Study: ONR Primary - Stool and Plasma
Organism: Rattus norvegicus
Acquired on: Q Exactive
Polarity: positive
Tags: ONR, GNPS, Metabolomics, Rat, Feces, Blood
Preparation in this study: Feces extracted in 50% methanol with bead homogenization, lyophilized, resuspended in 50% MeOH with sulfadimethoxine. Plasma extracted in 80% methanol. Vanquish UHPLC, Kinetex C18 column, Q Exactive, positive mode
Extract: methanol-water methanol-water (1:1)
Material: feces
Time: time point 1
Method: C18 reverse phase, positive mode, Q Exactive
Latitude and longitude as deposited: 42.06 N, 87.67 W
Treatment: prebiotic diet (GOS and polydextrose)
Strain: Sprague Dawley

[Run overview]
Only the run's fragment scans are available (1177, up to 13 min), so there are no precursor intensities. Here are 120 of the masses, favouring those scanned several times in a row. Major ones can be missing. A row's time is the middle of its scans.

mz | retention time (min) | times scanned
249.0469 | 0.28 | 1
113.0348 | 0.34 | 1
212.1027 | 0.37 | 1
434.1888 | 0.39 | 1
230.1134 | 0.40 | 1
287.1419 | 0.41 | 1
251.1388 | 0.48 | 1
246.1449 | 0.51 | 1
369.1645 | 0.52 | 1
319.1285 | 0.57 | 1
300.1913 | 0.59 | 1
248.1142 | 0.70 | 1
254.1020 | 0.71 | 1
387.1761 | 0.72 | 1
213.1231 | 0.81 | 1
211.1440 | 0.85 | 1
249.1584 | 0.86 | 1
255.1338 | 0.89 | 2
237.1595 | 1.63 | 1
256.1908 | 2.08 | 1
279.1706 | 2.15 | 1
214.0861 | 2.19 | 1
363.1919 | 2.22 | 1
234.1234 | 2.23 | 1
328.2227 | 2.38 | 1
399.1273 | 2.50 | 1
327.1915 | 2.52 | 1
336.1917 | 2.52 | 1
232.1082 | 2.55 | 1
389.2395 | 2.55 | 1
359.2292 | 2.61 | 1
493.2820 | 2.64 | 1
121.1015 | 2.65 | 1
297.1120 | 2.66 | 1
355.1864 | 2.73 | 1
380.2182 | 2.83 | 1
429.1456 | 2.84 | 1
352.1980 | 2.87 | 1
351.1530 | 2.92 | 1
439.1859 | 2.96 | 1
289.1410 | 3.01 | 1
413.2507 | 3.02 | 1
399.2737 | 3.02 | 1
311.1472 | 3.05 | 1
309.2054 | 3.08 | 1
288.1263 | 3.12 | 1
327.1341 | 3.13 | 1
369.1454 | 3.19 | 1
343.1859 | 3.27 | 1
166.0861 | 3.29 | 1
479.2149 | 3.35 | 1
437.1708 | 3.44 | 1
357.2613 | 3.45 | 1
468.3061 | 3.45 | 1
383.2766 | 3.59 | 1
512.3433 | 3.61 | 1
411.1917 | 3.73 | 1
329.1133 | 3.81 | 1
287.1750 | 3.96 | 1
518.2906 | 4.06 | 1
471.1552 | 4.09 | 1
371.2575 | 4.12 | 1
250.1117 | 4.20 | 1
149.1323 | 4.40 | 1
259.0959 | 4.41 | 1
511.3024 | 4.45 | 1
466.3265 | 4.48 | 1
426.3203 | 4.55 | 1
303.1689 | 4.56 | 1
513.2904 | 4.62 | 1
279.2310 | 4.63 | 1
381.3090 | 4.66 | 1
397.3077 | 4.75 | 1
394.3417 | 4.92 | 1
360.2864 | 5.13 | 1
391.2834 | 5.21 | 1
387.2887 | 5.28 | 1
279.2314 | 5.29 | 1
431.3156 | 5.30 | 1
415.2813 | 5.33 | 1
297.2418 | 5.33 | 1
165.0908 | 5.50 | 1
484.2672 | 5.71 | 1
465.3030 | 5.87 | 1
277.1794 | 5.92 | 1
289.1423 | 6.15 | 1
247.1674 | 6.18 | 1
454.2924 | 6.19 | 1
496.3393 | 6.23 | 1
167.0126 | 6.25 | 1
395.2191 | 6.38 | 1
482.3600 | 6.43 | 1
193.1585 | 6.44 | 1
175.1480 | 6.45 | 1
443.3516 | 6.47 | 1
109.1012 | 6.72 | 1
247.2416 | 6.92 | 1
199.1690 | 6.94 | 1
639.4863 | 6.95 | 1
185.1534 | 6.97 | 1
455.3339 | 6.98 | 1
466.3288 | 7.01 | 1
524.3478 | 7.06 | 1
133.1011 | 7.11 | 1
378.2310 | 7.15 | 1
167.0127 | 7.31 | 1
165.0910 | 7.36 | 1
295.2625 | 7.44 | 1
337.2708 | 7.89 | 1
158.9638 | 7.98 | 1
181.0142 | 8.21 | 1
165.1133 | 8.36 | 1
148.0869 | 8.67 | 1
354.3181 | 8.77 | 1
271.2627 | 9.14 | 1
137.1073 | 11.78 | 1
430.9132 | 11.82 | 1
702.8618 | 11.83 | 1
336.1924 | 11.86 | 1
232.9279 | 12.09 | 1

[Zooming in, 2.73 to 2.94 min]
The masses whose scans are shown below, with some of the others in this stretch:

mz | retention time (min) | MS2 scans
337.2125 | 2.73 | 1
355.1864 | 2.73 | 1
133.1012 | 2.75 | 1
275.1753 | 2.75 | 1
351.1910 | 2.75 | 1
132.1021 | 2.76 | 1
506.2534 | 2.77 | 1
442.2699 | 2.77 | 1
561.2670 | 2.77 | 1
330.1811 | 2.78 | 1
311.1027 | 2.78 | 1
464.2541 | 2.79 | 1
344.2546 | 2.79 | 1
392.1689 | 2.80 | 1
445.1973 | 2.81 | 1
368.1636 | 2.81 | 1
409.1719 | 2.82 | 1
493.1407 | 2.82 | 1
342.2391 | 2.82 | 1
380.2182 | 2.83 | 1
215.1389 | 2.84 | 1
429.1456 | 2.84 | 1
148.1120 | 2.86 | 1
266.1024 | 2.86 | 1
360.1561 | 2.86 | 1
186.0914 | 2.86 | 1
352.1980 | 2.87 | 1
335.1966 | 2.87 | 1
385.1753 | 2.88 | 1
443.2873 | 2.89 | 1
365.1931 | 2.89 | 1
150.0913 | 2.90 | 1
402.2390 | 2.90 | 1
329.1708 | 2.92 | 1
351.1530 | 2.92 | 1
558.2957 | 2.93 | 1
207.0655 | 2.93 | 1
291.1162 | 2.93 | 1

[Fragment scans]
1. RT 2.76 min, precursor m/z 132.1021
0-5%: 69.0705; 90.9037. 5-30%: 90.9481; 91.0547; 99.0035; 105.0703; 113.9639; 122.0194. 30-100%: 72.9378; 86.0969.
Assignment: The ion is C6H14NO2+. Possibly formed in the source. Much of the strong signal is not assigned to this ion.

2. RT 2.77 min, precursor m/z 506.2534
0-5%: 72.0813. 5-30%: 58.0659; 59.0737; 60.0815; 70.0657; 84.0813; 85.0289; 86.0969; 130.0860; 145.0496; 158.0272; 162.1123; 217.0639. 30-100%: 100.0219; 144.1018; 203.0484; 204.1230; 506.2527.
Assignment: Fragments with one fitting formula: 86.0969 C5H12N+, 85.0289 C4H5O2+, 84.0813 C5H10N+, 70.0657 C4H8N+, 60.0815 C3H10N+, 58.0659 C3H8N+. Commonly read as 85.0289 (the acylcarnitine marker), though other structures fit.

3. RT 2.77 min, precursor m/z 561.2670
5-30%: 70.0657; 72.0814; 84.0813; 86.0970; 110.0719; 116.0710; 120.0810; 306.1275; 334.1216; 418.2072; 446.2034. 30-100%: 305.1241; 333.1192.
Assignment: Fragments with one fitting formula: 120.0810 C8H10N+, 116.0710 C5H10NO2+, 86.0970 C5H12N+, 84.0813 C5H10N+, 72.0814 C4H10N+, 70.0657 C4H8N+. Commonly read as 86.0970 (leucine or isoleucine immonium), 70.0657 (proline immonium), though other structures fit.

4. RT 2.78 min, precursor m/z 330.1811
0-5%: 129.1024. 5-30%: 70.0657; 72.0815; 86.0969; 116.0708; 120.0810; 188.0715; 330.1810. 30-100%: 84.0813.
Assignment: Tentative composition C18H24N3O3+. This ion alone may not settle the call. Estimated probability 0.54.
Fragment ions:
- m/z 330.1810 precursor
- m/z 188.0715 C11H10NO2+ (loss of C7H14N2O)
- m/z 129.1024 C6H13N2O+
- m/z 120.0810 C8H10N+
- m/z 116.0708 C5H10NO2+
- m/z 86.0969 C5H12N+
- m/z 84.0813 C5H10N+
- m/z 72.0815 C4H10N+
- m/z 70.0657 C4H8N+

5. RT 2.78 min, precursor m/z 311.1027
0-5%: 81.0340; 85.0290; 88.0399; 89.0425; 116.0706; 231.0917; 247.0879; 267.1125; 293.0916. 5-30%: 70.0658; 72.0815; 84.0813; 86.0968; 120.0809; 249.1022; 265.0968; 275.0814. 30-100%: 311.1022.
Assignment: Best formula C17H14N2O4 as [M+H]+; not identified further.
Fragment ions:
- m/z 311.1022 precursor
- m/z 293.0916 C17H13N2O3+ (loss of H2O)
- m/z 275.0814 C17H11N2O2+ (loss of 2 H2O)
- m/z 267.1125 C16H15N2O2+ (loss of CO2)
- m/z 265.0968 C16H13N2O2+ (loss of CH2O2)
- m/z 249.1022 C16H13N2O+ (loss of CH2O3)
- m/z 247.0879 C16H11N2O+ (loss of CH2O2 + H2O)
- m/z 231.0917 C16H11N2+ (loss of CH4O4)
- m/z 120.0809 C8H10N+ (loss of C9H5NO4)
- m/z 88.0399 C3H6NO2+
- m/z 85.0290 C4H5O2+
- m/z 81.0340 C5H5O+
- m/z 70.0658 C4H8N+

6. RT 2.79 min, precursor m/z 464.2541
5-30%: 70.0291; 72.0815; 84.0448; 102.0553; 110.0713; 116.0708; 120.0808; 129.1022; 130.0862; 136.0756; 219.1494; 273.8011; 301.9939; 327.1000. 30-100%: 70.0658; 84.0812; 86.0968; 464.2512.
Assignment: Tentative formulas, best first: C27H34N3O4+ 0.64. Top candidate: [M+H]+ of C27H33N3O4. Assuming C27H34N3O4+: assigned product ions: 219.1494 C13H19N2O+, 136.0756 C8H10NO+, 130.0862 C6H12NO2+, 129.1022 C6H13N2O+, 120.0808 C8H10N+, 116.0708 C5H10NO2+, 110.0713 C5H8N3+, 102.0553 C4H8NO2+, 86.0968 C5H12N+, 84.0812 C5H10N+, 84.0448 C4H6NO+, 72.0815 C4H10N+, 70.0658 C4H8N+, 70.0291 C3H4NO+.

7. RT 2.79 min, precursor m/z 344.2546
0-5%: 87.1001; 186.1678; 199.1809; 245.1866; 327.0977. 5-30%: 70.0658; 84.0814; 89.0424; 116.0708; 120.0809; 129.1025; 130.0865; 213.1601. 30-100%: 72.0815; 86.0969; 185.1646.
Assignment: C17H34N3O4+; most likely C17H33N3O4 as [M+H]+. No structure assigned. Estimated probability 0.95. Likely class: Polypeptides.
Ranked candidates for C17H33N3O4 [M+H]+:
- 0.06 Val-Ile-Ile, CCC(C)C(NC(=O)C(NC(=O)C(N)C(C)C)C(C)CC)C(=O)O
- 0.04 Val-Ile-Leu, CCC(C)C(NC(=O)C(N)C(C)C)C(=O)NC(CC(C)C)C(=O)O
- 0.03 Val-Leu-Ile, CCC(C)C(NC(=O)C(CC(C)C)NC(=O)C(N)C(C)C)C(=O)O
- 0.87 not listed
Fragment ions:
- m/z 245.1866 C12H25N2O3+ (loss of C5H9NO)
- m/z 213.1601 C11H21N2O2+ (loss of C6H13NO2)
- m/z 199.1809 C11H23N2O+ (loss of C6H11NO3)
- m/z 185.1646 C10H21N2O+ (loss of C7H13NO3)
- m/z 130.0865 C6H12NO2+
- m/z 129.1025 C6H13N2O+
- m/z 120.0809 C8H10N+
- m/z 116.0708 C5H10NO2+
- m/z 86.0969 C5H12N+
- m/z 84.0814 C5H10N+
- m/z 72.0815 C4H10N+
- m/z 70.0658 C4H8N+

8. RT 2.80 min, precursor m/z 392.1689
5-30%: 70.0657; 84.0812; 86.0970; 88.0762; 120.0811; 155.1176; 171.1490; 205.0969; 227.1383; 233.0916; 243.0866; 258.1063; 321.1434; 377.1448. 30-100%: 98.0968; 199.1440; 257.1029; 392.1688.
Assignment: Fragments with one fitting formula: 120.0811 C8H10N+, 98.0968 C6H12N+, 88.0762 C4H10NO+, 86.0970 C5H12N+, 84.0812 C5H10N+, 70.0657 C4H8N+. Commonly read as 86.0970 (leucine or isoleucine immonium), though other structures fit.

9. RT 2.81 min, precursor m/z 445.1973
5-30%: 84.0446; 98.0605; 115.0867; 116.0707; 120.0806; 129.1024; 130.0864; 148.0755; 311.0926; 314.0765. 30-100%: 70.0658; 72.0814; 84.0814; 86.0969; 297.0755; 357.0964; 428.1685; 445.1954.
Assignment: Tentative formulas, best first: C23H29N2O7+ 0.63. Assuming C23H29N2O7+: fragments: 357.0964 C19H17O7+, 311.0926 C18H15O5+, 297.0755 C17H13O5+, 148.0755 C9H10NO+, 130.0864 C6H12NO2+, 129.1024 C6H13N2O+, 120.0806 C8H10N+, 116.0707 C5H10NO2+, 115.0867 C5H11N2O+, 98.0605 C5H8NO+, 86.0969 C5H12N+, 84.0814 C5H10N+, 84.0446 C4H6NO+, 72.0814 C4H10N+, 70.0658 C4H8N+.

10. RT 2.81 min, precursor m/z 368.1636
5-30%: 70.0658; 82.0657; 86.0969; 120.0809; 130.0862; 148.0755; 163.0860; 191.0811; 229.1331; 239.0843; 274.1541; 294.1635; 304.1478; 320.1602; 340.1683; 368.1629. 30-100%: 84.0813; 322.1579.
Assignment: Mass differences fit CH2O2 to 322.1579, CH4S to 320.1602. Tentative formulas, best first: C17H26N3O4S+ 0.85. Top candidate: [M+H]+ of C17H25N3O4S. Assuming C17H26N3O4S+: assigned product ions: 340.1683 C16H26N3O3S+, 322.1579 C16H24N3O2S+, 320.1602 C16H22N3O4+, 304.1478 C16H22N3OS+, 294.1635 C15H24N3OS+, 239.0843 C11H15N2O2S+, 229.1331 C14H17N2O+, 191.0811 C10H11N2O2+, 163.0860 C9H11N2O+, 148.0755 C9H10NO+, 130.0862 C6H12NO2+, 120.0809 C8H10N+, 86.0969 C5H12N+, 84.0813 C5H10N+, 82.0657 C5H8N+, 70.0658 C4H8N+.

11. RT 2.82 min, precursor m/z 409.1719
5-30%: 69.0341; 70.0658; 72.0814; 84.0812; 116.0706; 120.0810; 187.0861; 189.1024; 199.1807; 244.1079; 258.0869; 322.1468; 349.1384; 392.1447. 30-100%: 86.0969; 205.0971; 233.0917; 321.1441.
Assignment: Tentative formulas, best first: C18H25N4O7+ 0.68. Top candidate: [M+H]+ of C18H24N4O7. Assuming C18H25N4O7+: peaks explained: 392.1447 C18H22N3O7+, 349.1384 C17H21N2O6+, 321.1441 C16H21N2O5+, 258.0869 C13H12N3O3+, 244.1079 C13H14N3O2+, 233.0917 C12H13N2O3+, 205.0971 C11H13N2O2+, 189.1024 C11H13N2O+, 187.0861 C11H11N2O+, 120.0810 C8H10N+, 116.0706 C5H10NO2+, 86.0969 C5H12N+, 84.0812 C5H10N+, 72.0814 C4H10N+, 70.0658 C4H8N+, 69.0341 C4H5O+.

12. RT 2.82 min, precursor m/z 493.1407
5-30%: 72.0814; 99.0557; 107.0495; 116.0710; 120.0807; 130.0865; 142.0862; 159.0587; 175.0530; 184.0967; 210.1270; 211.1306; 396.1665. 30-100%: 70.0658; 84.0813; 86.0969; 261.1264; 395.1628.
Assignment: C19H30N2O9PS+; most likely C19H29N2O9PS as [M+H]+. No structure assigned. Estimated probability 0.83. Likely class: Carboxylic acids and derivatives. This scan alone may not settle the call.
Ranked candidates for C19H29N2O9PS [M+H]+:
- 0.15 CC(C)(COP(=O)(O)O)C(O)C(=O)NCCC(=O)NCCSC(=O)Cc1ccc(O)cc1 (in silico)
- 0.85 not listed
Fragment ions:
- m/z 395.1628 C19H27N2O5S+ (loss of H3PO4)
- m/z 184.0967 C9H14NO3+
- m/z 159.0587 C6H11N2OS+
- m/z 142.0862 C7H12NO2+
- m/z 130.0865 C6H12NO2+
- m/z 120.0807 C8H10N+
- m/z 116.0710 C5H10NO2+
- m/z 107.0495 C7H7O+
- m/z 99.0557 C4H7N2O+
- m/z 86.0969 C5H12N+
- m/z 84.0813 C5H10N+
- m/z 72.0814 C4H10N+
- m/z 70.0658 C4H8N+

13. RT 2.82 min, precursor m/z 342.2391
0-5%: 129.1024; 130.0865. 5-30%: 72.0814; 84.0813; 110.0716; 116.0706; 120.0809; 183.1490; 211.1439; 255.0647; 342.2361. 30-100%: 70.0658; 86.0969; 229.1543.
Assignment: C17H32N3O4+; most likely C17H31N3O4 as [M+H]+. No structure assigned. Estimated probability 0.97. Likely class: Carboxylic acids and derivatives.
Ranked candidates for C17H31N3O4 [M+H]+:
- 0.13 diprotin A, CCC(C)C(N)C(=O)N1CCCC1C(=O)NC(C(=O)O)C(C)CC
- 0.05 Ile-Leu-Pro, CCC(C)C(N)C(=O)NC(CC(C)C)C(=O)N1CCCC1C(=O)O
- 0.04 Ile-Ile-Pro, CCC(C)C(N)C(=O)NC(C(=O)N1CCCC1C(=O)O)C(C)CC
- 0.78 not listed
Fragment ions:
- m/z 342.2361 precursor
- m/z 229.1543 C11H21N2O3+ (loss of C6H11NO)
- m/z 211.1439 C11H19N2O2+ (loss of C6H13NO2)
- m/z 183.1490 C10H19N2O+ (loss of C7H13NO3)
- m/z 130.0865 C6H12NO2+
- m/z 129.1024 C6H13N2O+
- m/z 120.0809 C8H10N+
- m/z 116.0706 C5H10NO2+
- m/z 110.0716 C5H8N3+
- m/z 86.0969 C5H12N+
- m/z 84.0813 C5H10N+
- m/z 72.0814 C4H10N+
- m/z 70.0658 C4H8N+

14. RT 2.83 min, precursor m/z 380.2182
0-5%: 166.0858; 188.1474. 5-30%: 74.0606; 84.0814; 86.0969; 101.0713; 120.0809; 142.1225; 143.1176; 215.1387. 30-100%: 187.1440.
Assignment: C19H30N3O5+; most likely C19H29N3O5 as [M+H]+. No structure assigned. Estimated probability 1.00. Likely class: Polypeptides.
Ranked candidates for C19H29N3O5 [M+H]+:
- 0.44 Thr-Ile-Phe, CCC(C)C(NC(=O)C(N)C(C)O)C(=O)NC(Cc1ccccc1)C(=O)O
- 0.07 Thr-Leu-Phe, CC(C)CC(NC(=O)C(N)C(C)O)C(=O)NC(Cc1ccccc1)C(=O)O
- 0.49 not listed
Fragment ions:
- m/z 215.1387 C10H19N2O3+ (loss of C9H11NO2)
- m/z 187.1440 C9H19N2O2+ (loss of C10H11NO3)
- m/z 166.0858 C9H12NO2+
- m/z 143.1176 C7H15N2O+
- m/z 142.1225 C8H16NO+
- m/z 120.0809 C8H10N+
- m/z 101.0713 C4H9N2O+
- m/z 86.0969 C5H12N+
- m/z 84.0814 C5H10N+
- m/z 74.0606 C3H8NO+

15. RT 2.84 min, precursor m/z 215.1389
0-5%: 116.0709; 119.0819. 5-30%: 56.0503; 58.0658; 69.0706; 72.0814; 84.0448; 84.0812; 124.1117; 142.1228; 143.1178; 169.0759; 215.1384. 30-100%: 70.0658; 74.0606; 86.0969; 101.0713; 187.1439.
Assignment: C10H19N2O3+; most likely C10H18N2O3 as [M+H]+. No structure assigned. Estimated probability 0.76.
Ranked candidates:
- 0.13 Thr-Ile, CCC(C)C(NC(=O)C(N)C(C)O)C(=O)O as [M+H-H2O]+
- 0.09 CC(C)CC1NC(=O)C(C(C)O)NC1=O as [M+H]+
- 0.07 3-butan-2-yl-6-(1-hydroxyethyl)piperazine-2,5-dione, CCC(C)C1NC(=O)C(C(C)O)NC1=O as [M+H]+ (in silico)
- 0.71 not listed
Fragment ions:
- m/z 215.1384 precursor
- m/z 187.1439 C9H19N2O2+ (loss of CO)
- m/z 143.1178 C7H15N2O+ (loss of C3H4O2)
- m/z 142.1228 C8H16NO+ (loss of C2H3NO2)
- m/z 124.1117 C8H14N+ (loss of C2H5NO3)
- m/z 119.0819 C4H11N2O2+ (loss of C6H8O)
- m/z 116.0709 C5H10NO2+ (loss of C5H9NO)
- m/z 101.0713 C4H9N2O+ (loss of C6H10O2)
- m/z 86.0969 C5H12N+ (loss of C5H7NO3)
- m/z 84.0812 C5H10N+ (loss of C5H9NO3)
- m/z 84.0448 C4H6NO+ (loss of C6H13NO2)
- m/z 74.0606 C3H8NO+ (loss of C7H11NO2)
- m/z 72.0814 C4H10N+ (loss of C6H9NO3)
- m/z 70.0658 C4H8N+ (loss of C6H11NO3)
- m/z 69.0706 C5H9+ (loss of C5H10N2O3)
- m/z 58.0658 C3H8N+ (loss of C7H11NO3)
- m/z 56.0503 C3H6N+ (loss of C7H13NO3)

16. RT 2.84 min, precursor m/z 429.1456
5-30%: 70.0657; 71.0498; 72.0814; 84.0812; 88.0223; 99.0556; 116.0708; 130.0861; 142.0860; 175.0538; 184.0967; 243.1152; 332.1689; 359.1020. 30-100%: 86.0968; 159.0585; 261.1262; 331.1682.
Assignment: Tentative composition C15H30N2O8PS+. Estimated probability 0.68.
Ranked candidates for C15H29N2O8PS [M+H]+:
- 0.23 butanoyl-4'-phosphopantetheine, CCCC(=O)SCCNC(=O)CCNC(=O)C(O)C(C)(C)COP(=O)(O)O
- 0.77 not listed
Fragment ions:
- m/z 331.1682 C15H27N2O4S+ (loss of H3PO4)
- m/z 243.1152 C12H20O3P+ (loss of C3H10N2O5S)
- m/z 184.0967 C9H14NO3+
- m/z 159.0585 C6H11N2OS+
- m/z 142.0860 C7H12NO2+
- m/z 130.0861 C6H12NO2+
- m/z 116.0708 C5H10NO2+
- m/z 99.0556 C4H7N2O+
- m/z 88.0223 C3H6NS+
- m/z 86.0968 C5H12N+
- m/z 84.0812 C5H10N+
- m/z 72.0814 C4H10N+
- m/z 71.0498 C4H7O+
- m/z 70.0657 C4H8N+

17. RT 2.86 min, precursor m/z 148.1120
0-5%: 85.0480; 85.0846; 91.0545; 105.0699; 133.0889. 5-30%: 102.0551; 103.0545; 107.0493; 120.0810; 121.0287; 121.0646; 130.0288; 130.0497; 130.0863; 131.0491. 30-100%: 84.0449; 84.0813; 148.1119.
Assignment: Tentative composition C10H14N+. The call may need more than this one scan.

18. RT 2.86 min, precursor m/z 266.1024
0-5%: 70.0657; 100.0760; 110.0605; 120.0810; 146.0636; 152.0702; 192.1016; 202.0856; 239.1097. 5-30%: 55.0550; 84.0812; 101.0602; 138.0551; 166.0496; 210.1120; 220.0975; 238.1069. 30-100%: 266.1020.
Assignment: The ion is C13H16NO5+. Estimated probability 0.92.
Fragment ions:
- m/z 266.1020 precursor
- m/z 238.1069 C12H16NO4+ (loss of CO)
- m/z 220.0975 C12H14NO3+ (loss of CH2O2)
- m/z 210.1120 C11H16NO3+ (loss of C2O2)
- m/z 202.0856 C12H12NO2+ (loss of CH2O2 + H2O)
- m/z 192.1016 C11H14NO2+ (loss of C2H2O3)
- m/z 166.0496 C8H8NO3+ (loss of C5H8O2)
- m/z 152.0702 C8H10NO2+ (loss of C5H6O3)
- m/z 138.0551 C7H8NO2+ (loss of C6H8O3)
- m/z 120.0810 C8H10N+ (loss of C5H6O5)
- m/z 110.0605 C6H8NO+ (loss of C7H8O4)
- m/z 101.0602 C5H9O2+ (loss of C8H7NO3)
- m/z 100.0760 C5H10NO+ (loss of C8H6O4)
- m/z 84.0812 C5H10N+ (loss of C8H6O5)
- m/z 70.0657 C4H8N+ (loss of C9H8O5)
- m/z 55.0550 C4H7+

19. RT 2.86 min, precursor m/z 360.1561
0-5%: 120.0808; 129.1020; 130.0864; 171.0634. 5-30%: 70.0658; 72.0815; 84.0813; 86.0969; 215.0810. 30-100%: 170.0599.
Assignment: Fragments with one fitting formula: 86.0969 C5H12N+, 84.0813 C5H10N+, 72.0815 C4H10N+, 70.0658 C4H8N+. Commonly read as 84.0813 (lysine or pipecolate immonium), though other structures fit.

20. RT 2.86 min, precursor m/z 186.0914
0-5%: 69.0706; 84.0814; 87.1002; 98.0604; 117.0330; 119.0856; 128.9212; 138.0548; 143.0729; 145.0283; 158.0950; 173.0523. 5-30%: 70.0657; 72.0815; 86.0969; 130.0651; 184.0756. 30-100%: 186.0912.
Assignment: Precursor ion composition C12H12NO+; no structure assigned.
Fragment ions:
- m/z 186.0912 precursor
- m/z 143.0729 C10H9N+•
- m/z 130.0651 C9H8N+ (loss of C3H4O)
- m/z 119.0856 C9H11+ (loss of C3HNO)
- m/z 117.0330 C8H5O+ (loss of C4H7N)
- m/z 98.0604 C5H8NO+ (loss of C7H4)
- m/z 70.0657 C4H8N+ (loss of C8H4O)

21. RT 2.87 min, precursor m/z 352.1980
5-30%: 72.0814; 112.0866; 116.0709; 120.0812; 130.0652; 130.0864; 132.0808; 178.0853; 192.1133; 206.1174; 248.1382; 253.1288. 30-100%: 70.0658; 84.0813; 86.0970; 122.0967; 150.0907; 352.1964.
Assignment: Fragments with one fitting formula: 132.0808 C9H10N+, 130.0864 C6H12NO2+, 130.0652 C9H8N+, 122.0967 C8H12N+, 120.0812 C8H10N+, 116.0709 C5H10NO2+, 112.0866 C5H10N3+, 86.0970 C5H12N+, 84.0813 C5H10N+, 72.0814 C4H10N+, 70.0658 C4H8N+. Commonly read as 130.0652 (indole methylene), 120.0812 (phenylalanine immonium), 86.0970 (leucine or isoleucine immonium), though other structures fit. Tentative formulas, best first: C16H26N5O4+ 0.20.

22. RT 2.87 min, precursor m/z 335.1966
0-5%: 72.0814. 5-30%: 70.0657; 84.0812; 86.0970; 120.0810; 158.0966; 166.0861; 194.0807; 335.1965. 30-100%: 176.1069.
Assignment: Formula C18H26N2O4 ([M+H]+), rings plus double bonds: 7. No structure assigned.
Fragment ions:
- m/z 335.1965 precursor
- m/z 194.0807 C10H12NO3+ (loss of C8H15NO)
- m/z 176.1069 C11H14NO+ (loss of C7H13NO3)
- m/z 166.0861 C9H12NO2+ (loss of C9H15NO2)
- m/z 158.0966 C11H12N+ (loss of C7H15NO4)
- m/z 120.0810 C8H10N+
- m/z 86.0970 C5H12N+
- m/z 84.0812 C5H10N+
- m/z 72.0814 C4H10N+
- m/z 70.0657 C4H8N+

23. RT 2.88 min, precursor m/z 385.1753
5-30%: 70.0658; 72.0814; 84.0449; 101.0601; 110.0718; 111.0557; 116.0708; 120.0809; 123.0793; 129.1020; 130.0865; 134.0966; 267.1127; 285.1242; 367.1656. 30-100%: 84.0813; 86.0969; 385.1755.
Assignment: Mass differences fit H2O to 367.1656. Fragments with one fitting formula: 134.0966 C9H12N+, 130.0865 C6H12NO2+, 120.0809 C8H10N+, 116.0708 C5H10NO2+, 111.0557 C5H7N2O+, 101.0601 C5H9O2+, 86.0969 C5H12N+, 84.0813 C5H10N+, 84.0449 C4H6NO+, 72.0814 C4H10N+, 70.0658 C4H8N+. Commonly read as 120.0809 (phenylalanine immonium), 86.0969 (leucine or isoleucine immonium), 84.0813 (lysine or pipecolate immonium), though other structures fit.

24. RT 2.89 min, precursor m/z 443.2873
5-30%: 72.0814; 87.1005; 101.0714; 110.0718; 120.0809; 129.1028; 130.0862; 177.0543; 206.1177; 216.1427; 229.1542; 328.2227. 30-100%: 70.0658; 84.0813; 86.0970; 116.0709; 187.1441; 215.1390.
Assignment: C21H39N4O6+; most likely C21H38N4O6 as [M+H]+. No structure assigned. Estimated probability 0.97.
Ranked candidates for C21H38N4O6 [M+H]+:
- 0.07 CCC(C)C(NC(=O)C(N)C(C)O)C(=O)NC(C(=O)N1CCCC1C(=O)O)C(C)CC (in silico)
- 0.04 CCC(C)C(NC(=O)C(N)C(C)O)C(=O)NC(CC(C)C)C(=O)N1CCCC1C(=O)O (in silico)
- 0.89 not listed
Fragment ions:
- m/z 328.2227 C16H30N3O4+ (loss of C5H9NO2)
- m/z 229.1542 C11H21N2O3+
- m/z 215.1390 C10H19N2O3+
- m/z 206.1177 C12H16NO2+
- m/z 187.1441 C9H19N2O2+
- m/z 177.0543 C10H9O3+
- m/z 130.0862 C6H12NO2+
- m/z 129.1028 C6H13N2O+
- m/z 120.0809 C8H10N+
- m/z 116.0709 C5H10NO2+
- m/z 110.0718 C5H8N3+
- m/z 101.0714 C4H9N2O+
- m/z 86.0970 C5H12N+
- m/z 84.0813 C5H10N+
- m/z 72.0814 C4H10N+
- m/z 70.0658 C4H8N+

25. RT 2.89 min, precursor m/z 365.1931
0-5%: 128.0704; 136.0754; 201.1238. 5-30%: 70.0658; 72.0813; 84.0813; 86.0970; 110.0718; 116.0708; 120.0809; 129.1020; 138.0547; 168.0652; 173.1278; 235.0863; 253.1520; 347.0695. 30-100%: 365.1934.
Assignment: Fragments with one fitting formula: 120.0809 C8H10N+, 116.0708 C5H10NO2+, 86.0970 C5H12N+, 84.0813 C5H10N+, 72.0813 C4H10N+, 70.0658 C4H8N+. Commonly read as 120.0809 (phenylalanine immonium), 86.0970 (leucine or isoleucine immonium), 84.0813 (lysine or pipecolate immonium), though other structures fit.

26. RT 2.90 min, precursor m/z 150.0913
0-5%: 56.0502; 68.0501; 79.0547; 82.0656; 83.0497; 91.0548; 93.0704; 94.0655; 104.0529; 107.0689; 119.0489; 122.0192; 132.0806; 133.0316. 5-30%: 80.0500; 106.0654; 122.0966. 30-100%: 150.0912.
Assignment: The ion is C9H12NO+. Estimated probability 1.00.
Fragment ions:
- m/z 150.0912 precursor
- m/z 132.0806 C9H10N+ (loss of H2O)
- m/z 122.0966 C8H12N+ (loss of CO)
- m/z 119.0489 C8H7O+ (loss of CH5N)
- m/z 106.0654 C7H8N+ (loss of C2H4O)
- m/z 94.0655 C6H8N+ (loss of C3H4O)
- m/z 93.0704 C7H9+ (loss of C2H3NO)
- m/z 91.0548 C7H7+ (loss of C2H5NO)
- m/z 83.0497 C5H7O+ (loss of C4H5N)
- m/z 82.0656 C5H8N+ (loss of C4H4O)
- m/z 80.0500 C5H6N+ (loss of C4H6O)
- m/z 79.0547 C6H7+ (loss of C3H5NO)
- m/z 68.0501 C4H6N+ (loss of C5H6O)
- m/z 56.0502 C3H6N+ (loss of C6H6O)

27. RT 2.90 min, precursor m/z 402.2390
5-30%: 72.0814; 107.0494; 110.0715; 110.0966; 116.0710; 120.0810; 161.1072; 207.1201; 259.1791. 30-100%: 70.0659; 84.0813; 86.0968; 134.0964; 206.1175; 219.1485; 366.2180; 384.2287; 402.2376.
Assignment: Mass differences fit H2O to 384.2287, 2 H2O to 366.2180. Tentative formulas, best first: C22H32N3O4+ 0.54. Top candidate: [M+H]+ of C22H31N3O4. Assuming C22H32N3O4+: fragments: 384.2287 C22H30N3O3+, 366.2180 C22H28N3O2+, 219.1485 C13H19N2O+, 206.1175 C12H16NO2+, 161.1072 C10H13N2+, 134.0964 C9H12N+, 120.0810 C8H10N+, 116.0710 C5H10NO2+, 110.0966 C7H12N+, 110.0715 C5H8N3+, 107.0494 C7H7O+, 86.0968 C5H12N+, 84.0813 C5H10N+, 72.0814 C4H10N+, 70.0659 C4H8N+.

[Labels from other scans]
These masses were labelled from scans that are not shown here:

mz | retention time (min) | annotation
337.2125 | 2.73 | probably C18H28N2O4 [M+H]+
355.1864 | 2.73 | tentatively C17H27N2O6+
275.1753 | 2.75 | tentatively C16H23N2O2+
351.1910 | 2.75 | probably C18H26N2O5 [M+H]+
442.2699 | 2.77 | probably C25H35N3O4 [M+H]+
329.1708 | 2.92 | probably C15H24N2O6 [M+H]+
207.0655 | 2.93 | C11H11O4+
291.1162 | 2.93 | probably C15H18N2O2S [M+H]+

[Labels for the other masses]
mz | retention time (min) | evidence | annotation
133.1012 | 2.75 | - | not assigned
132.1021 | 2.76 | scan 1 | probably C6H14NO2+ (the spectrum may be mixed)
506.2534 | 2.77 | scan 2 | not assigned
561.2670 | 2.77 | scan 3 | not assigned
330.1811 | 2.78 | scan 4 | tentatively C18H24N3O3+
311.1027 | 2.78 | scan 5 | probably C17H14N2O4 [M+H]+
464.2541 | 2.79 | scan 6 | not assigned
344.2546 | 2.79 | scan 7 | probably C17H33N3O4 [M+H]+
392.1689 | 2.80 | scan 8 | not assigned
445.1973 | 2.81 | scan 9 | not assigned
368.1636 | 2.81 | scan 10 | not assigned
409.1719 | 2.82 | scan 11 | not assigned
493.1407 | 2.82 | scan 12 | probably C19H29N2O9PS [M+H]+
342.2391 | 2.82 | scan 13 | probably C17H31N3O4 [M+H]+
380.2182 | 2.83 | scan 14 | probably C19H29N3O5 [M+H]+
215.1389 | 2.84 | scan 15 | probably C10H18N2O3 [M+H]+
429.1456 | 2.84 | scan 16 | tentatively C15H30N2O8PS+
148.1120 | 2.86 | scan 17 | tentatively C10H14N+
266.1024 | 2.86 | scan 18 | C13H16NO5+
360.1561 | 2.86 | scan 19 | not assigned
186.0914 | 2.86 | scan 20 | C12H12NO+
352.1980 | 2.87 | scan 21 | not assigned
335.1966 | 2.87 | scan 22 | probably C18H26N2O4 [M+H]+
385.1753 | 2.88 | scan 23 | not assigned
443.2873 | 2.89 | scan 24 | probably C21H38N4O6 [M+H]+
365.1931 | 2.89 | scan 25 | not assigned
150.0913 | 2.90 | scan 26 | C9H12NO+
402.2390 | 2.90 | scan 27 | not assigned
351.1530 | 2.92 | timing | probably [M+Na]+ of the molecule that gives 329.1708 (C15H24N2O6)
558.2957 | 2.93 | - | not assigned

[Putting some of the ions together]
- At 2.92 min, 2 masses probably come from one molecule, C15H24N2O6: 329.1708 [M+H]+ and 351.1530 [M+Na]+.